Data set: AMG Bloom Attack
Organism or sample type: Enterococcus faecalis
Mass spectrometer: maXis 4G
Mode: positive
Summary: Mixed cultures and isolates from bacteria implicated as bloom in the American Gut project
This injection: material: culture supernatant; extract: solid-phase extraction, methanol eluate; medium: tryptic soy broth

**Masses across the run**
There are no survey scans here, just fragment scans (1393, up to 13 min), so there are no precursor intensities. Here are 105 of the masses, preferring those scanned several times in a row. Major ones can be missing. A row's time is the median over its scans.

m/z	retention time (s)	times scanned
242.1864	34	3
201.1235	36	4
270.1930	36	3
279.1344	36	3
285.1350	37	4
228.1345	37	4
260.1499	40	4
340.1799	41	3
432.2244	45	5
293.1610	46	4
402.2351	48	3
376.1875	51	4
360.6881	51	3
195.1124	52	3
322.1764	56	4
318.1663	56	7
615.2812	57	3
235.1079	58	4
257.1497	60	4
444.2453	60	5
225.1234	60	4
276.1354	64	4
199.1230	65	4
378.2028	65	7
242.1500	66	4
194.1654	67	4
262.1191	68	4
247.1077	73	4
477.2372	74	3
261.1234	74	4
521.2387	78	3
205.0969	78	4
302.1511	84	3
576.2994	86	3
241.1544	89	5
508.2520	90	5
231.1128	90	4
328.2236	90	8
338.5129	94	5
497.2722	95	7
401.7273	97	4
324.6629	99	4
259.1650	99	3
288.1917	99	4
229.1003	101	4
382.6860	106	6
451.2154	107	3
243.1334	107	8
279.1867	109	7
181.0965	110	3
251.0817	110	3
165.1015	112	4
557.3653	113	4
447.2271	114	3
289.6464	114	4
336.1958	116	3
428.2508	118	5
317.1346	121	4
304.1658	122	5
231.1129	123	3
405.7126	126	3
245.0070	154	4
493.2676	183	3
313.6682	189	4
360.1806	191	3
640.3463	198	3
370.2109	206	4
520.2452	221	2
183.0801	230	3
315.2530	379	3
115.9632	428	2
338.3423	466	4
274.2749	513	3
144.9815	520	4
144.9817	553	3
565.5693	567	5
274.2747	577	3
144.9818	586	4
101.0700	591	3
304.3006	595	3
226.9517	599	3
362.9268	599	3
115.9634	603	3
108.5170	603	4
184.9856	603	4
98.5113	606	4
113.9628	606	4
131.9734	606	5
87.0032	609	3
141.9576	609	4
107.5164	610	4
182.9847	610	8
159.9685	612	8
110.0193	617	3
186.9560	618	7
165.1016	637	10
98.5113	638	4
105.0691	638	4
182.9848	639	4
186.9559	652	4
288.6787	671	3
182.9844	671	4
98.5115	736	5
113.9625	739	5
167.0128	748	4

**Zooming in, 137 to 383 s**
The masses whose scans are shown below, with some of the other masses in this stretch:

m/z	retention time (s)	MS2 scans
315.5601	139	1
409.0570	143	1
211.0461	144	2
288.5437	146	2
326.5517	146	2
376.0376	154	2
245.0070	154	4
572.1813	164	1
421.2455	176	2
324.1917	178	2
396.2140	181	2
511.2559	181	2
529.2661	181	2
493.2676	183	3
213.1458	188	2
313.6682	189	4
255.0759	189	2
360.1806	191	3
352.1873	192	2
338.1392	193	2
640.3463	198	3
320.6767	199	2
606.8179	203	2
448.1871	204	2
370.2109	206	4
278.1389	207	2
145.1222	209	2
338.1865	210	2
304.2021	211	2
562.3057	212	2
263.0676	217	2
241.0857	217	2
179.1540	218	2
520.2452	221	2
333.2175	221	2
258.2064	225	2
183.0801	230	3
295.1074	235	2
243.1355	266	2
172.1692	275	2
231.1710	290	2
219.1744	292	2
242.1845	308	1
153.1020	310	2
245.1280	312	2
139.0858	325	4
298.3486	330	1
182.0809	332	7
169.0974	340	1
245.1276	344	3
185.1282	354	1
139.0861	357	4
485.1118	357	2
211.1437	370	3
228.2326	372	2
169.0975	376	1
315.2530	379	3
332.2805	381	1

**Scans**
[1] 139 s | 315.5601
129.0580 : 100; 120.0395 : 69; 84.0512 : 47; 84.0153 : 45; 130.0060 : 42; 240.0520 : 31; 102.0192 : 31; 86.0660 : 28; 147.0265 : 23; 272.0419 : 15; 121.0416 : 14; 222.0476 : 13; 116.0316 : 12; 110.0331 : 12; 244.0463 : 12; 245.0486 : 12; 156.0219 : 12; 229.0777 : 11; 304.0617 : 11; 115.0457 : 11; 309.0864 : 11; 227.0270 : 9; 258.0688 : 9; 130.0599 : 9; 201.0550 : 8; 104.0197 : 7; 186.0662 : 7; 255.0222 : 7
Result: Low-mass fragments fit 110.0331 C4H4N3O+, 102.0192 C3H4NO3+. No formula scored well. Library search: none.

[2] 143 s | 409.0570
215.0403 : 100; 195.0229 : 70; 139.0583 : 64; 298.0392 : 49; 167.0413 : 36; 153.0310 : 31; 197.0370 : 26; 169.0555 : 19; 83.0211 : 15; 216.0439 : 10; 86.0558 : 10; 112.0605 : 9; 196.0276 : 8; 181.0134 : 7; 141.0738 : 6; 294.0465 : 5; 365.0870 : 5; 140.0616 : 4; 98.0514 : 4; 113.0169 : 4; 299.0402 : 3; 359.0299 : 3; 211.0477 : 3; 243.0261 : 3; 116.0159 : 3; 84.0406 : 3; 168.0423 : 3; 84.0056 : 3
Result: No formula scored well. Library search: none.

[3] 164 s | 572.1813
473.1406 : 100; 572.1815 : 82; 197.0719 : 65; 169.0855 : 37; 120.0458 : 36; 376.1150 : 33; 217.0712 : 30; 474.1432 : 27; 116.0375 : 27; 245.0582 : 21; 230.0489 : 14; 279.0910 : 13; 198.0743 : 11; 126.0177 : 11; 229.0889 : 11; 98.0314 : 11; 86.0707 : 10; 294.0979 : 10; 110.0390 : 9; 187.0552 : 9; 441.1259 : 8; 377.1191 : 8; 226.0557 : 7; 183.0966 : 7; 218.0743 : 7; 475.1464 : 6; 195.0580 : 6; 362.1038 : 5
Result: Ranked ion formulas (unconfirmed): C34H26N3O6+ 0.26. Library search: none.

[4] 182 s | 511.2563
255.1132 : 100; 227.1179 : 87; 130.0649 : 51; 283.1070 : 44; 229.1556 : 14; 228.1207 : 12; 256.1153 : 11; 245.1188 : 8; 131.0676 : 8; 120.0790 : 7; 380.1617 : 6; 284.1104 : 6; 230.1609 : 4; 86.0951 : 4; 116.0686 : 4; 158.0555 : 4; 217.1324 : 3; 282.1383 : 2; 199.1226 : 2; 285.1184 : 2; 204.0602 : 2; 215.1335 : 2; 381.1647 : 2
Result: Fragments: 255.1132 C15H15N2O2+, 227.1179 C14H15N2O+. Ion C27H35N4O6+, likely [M+H]+ of C27H34N4O6; structure open. (p = 0.94)

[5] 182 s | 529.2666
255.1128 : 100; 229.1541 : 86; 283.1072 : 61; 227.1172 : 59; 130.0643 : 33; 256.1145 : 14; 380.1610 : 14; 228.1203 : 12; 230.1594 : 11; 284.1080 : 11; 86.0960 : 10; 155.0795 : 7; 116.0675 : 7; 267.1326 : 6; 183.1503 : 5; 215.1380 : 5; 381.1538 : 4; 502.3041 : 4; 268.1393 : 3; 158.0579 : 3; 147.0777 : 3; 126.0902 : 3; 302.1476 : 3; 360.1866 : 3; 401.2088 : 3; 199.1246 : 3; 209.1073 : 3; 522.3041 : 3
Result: Ion formula C27H37N4O7+; adduct and structure open. This ion alone may not settle the call. (p = 0.93)

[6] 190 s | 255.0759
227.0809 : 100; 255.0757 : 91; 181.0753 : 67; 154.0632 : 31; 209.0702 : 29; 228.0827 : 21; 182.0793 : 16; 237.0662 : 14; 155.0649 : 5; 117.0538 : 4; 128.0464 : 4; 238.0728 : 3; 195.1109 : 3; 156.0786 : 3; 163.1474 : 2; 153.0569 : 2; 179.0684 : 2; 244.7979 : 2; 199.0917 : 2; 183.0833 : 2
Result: Assigned product ions: 227.0809 C13H11N2O2+, 209.0702 C13H9N2O+, 181.0753 C12H9N2+, 154.0632 C11H8N+. Ion formula C14H11N2O3+; adduct and structure open. (p = 1.00)

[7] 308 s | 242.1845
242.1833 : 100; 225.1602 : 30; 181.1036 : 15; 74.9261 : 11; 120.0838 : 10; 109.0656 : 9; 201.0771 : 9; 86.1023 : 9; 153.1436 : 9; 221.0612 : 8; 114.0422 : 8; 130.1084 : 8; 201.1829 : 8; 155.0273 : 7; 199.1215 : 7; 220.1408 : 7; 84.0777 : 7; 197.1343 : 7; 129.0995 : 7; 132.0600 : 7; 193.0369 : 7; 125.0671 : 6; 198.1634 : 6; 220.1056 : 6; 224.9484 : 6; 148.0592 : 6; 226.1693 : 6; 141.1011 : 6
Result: Ion formula probably C12H24N3O2+. This scan alone may not settle the call.

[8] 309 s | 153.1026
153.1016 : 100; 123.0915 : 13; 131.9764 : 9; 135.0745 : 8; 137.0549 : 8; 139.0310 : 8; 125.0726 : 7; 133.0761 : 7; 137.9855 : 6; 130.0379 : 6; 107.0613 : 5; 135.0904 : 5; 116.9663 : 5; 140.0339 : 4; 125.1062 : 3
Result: Losses from the precursor: CO to 125.1062, CH2O to 123.0915, C2H6O to 107.0613. Ion formula probably C8H13N2O+.

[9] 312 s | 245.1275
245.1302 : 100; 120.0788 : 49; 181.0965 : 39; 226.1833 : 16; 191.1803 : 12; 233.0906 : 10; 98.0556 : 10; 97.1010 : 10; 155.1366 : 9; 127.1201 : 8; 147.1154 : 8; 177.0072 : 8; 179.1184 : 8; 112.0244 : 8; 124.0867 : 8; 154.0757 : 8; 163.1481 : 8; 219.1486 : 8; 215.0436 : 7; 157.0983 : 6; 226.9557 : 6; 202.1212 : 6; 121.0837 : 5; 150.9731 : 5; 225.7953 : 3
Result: Losses from the precursor: HNCO to 202.1212. Ion formula C14H17N2O2+; adduct and structure open. This scan alone may not settle the call.

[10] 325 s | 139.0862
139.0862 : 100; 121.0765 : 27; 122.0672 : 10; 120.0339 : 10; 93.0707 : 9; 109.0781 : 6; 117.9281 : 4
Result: Ion C7H11N2O+, likely [M+H]+ of C7H10N2O; structure open.

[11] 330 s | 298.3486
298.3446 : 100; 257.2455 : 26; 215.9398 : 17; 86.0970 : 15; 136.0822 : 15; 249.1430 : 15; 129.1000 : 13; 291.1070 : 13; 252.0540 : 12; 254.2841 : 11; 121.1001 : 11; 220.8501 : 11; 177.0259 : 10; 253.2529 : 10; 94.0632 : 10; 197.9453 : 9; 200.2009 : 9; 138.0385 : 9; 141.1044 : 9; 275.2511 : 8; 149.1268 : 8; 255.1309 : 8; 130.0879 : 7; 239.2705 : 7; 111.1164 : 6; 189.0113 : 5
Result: Ion formula probably C20H44N+. This scan alone may not settle the call.

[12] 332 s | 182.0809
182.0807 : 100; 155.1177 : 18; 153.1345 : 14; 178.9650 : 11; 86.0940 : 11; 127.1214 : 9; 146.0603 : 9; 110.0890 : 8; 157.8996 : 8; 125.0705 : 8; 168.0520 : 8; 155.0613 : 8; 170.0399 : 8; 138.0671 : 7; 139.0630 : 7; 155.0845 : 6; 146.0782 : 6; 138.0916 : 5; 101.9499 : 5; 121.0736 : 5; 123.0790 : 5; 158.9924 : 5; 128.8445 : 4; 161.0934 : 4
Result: Losses from the precursor: 2 H2O to 146.0603, CO2 to 138.0916. Ion formula probably C9H12NO3+. This scan alone may not settle the call.

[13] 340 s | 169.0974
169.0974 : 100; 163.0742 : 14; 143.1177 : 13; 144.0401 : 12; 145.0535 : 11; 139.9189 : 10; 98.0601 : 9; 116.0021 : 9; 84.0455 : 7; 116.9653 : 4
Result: Ion formula probably C8H13N2O2+. This scan alone may not settle the call.

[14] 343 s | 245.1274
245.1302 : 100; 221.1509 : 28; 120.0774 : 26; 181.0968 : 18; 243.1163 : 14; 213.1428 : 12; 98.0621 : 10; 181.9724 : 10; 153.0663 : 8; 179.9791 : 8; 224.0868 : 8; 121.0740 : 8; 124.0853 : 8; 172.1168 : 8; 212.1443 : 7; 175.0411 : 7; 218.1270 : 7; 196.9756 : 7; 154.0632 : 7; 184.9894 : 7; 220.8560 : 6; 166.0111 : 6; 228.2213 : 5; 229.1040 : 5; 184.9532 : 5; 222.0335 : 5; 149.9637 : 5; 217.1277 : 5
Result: Losses from the precursor: C3H9NO2 to 154.0632. Ion formula C14H17N2O2+; adduct and structure open. This scan alone may not settle the call.

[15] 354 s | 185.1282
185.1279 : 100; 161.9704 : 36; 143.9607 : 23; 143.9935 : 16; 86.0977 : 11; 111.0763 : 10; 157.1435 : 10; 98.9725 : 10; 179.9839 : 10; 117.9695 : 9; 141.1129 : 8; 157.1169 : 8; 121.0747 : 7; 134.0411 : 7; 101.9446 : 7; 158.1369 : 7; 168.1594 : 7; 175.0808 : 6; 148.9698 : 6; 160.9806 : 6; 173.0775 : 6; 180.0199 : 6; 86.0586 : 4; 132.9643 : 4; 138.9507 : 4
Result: Ion formula probably C9H17N2O2+. This scan alone may not settle the call.

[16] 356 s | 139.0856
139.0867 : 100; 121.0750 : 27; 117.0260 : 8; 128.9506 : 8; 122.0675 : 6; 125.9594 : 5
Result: Losses from the precursor: H2O to 121.0750. Ion C7H11N2O+, likely [M+H]+ of C7H10N2O; structure open. This scan alone may not settle the call. (p = 0.80)

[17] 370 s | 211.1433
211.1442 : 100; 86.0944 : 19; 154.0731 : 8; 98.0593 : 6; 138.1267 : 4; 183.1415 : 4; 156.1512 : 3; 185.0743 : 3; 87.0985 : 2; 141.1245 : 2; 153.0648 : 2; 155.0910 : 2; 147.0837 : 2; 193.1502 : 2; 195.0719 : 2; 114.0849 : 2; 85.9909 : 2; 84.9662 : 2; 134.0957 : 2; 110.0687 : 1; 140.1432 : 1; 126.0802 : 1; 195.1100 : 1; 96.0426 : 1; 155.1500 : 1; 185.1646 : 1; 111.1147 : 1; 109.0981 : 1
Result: Ion formula C11H19N2O2+; adduct and structure open. This scan alone may not settle the call.

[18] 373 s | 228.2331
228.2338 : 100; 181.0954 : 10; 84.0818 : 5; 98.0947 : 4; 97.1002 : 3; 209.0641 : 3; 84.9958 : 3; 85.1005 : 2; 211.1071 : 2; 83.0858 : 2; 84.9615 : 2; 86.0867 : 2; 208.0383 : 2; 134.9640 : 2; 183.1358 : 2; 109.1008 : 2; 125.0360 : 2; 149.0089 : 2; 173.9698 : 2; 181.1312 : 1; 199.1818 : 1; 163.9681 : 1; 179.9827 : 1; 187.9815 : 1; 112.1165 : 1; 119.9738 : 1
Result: Ion formula probably C14H30NO+. This scan alone may not settle the call.

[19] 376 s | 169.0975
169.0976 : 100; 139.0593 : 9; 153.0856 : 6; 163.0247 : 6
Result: Ion formula probably C8H13N2O2+.

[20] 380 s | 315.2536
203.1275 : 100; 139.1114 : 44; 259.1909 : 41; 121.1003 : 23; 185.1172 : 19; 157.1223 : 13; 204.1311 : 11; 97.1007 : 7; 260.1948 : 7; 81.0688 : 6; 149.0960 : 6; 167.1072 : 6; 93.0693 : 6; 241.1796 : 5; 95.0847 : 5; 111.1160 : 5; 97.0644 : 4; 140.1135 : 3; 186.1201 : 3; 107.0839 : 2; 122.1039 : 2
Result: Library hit: Dibutyl sebacate; C18H34O4; [M+H]+; CCCCOC(=O)CCCCCCCCC(=O)OCCCC.

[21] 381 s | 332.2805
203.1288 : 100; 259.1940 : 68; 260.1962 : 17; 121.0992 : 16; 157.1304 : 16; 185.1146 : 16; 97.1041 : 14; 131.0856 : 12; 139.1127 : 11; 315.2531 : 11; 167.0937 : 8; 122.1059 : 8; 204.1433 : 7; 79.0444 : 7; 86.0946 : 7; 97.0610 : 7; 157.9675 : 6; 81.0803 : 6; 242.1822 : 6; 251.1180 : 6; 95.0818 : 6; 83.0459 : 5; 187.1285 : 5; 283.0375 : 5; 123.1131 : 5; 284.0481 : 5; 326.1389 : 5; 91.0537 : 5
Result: Comes out with scan 20, and together they fit one molecule, C18H34O4, as [M+H]+ there and [M+NH4]+ here. Losses from the precursor: NH3 to 315.2531. Tentatively Dibutyl sebacate, CCCCOC(=O)CCCCCCCCC(=O)OCCCC (C18H34O4, [M+NH4]+).

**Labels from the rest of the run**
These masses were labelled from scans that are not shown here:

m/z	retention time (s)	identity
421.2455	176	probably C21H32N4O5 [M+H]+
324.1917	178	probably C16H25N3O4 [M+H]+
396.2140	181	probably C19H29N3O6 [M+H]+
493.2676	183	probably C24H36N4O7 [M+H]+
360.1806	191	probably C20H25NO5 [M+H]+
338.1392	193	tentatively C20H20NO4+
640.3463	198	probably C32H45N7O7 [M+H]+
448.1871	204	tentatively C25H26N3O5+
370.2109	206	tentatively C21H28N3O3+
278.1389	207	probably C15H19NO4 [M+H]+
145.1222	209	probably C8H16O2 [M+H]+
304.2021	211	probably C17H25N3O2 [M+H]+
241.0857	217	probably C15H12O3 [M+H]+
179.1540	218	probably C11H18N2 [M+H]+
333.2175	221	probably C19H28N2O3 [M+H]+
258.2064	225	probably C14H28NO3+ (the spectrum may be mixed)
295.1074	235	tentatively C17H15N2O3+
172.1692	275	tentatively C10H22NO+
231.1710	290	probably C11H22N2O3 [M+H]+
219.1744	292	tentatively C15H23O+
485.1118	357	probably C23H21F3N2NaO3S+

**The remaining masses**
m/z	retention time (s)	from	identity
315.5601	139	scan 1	unknown
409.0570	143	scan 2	unknown
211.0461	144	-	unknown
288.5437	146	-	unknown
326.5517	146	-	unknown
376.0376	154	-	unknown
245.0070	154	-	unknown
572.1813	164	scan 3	unknown
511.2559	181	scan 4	probably C27H34N4O6 [M+H]+
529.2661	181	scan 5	probably C27H37N4O7+
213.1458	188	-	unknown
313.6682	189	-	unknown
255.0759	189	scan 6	C14H11N2O3+
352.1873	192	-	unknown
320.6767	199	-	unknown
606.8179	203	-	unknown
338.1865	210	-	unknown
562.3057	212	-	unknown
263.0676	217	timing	probably [M+Na]+ of the molecule that gives 241.0857 (C15H12O3)
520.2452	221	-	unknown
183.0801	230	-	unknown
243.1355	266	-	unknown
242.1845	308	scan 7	tentatively C12H24N3O2+
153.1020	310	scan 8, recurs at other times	tentatively C8H13N2O+ (perhaps background, or a peak's tail)
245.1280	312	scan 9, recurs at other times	probably C14H17N2O2+ (perhaps background, or a peak's tail)
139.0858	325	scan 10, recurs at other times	probably C7H10N2O [M+H]+ (perhaps background, or a peak's tail)
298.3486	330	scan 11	tentatively C20H44N+
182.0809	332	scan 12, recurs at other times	tentatively C9H12NO3+ (perhaps background, or a peak's tail)
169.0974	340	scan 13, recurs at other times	tentatively C8H13N2O2+ (perhaps background, or a peak's tail)
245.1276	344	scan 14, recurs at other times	probably C14H17N2O2+ (perhaps background, or a peak's tail)
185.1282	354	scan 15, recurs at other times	tentatively C9H17N2O2+ (perhaps background, or a peak's tail)
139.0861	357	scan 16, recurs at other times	probably C7H10N2O [M+H]+ (perhaps background, or a peak's tail)
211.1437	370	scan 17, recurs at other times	probably C11H19N2O2+ (perhaps background, or a peak's tail)
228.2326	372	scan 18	tentatively C14H30NO+
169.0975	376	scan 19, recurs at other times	tentatively C8H13N2O2+ (perhaps background, or a peak's tail)
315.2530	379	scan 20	putatively Dibutyl sebacate, C18H34O4 [M+H]+, usually a lab contaminant
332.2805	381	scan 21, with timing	probably [M+NH4]+ of the molecule that gives 315.2530 (putatively Dibutyl sebacate), usually a lab contaminant

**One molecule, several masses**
- At 217 s, 2 masses probably come from one molecule, C15H12O3: 241.0857 [M+H]+ and 263.0676 [M+Na]+.
- At 379 s, 2 masses probably come from one molecule, putatively Dibutyl sebacate (C18H34O4), usually a lab contaminant: 315.2530 [M+H]+ and 332.2805 [M+NH4]+.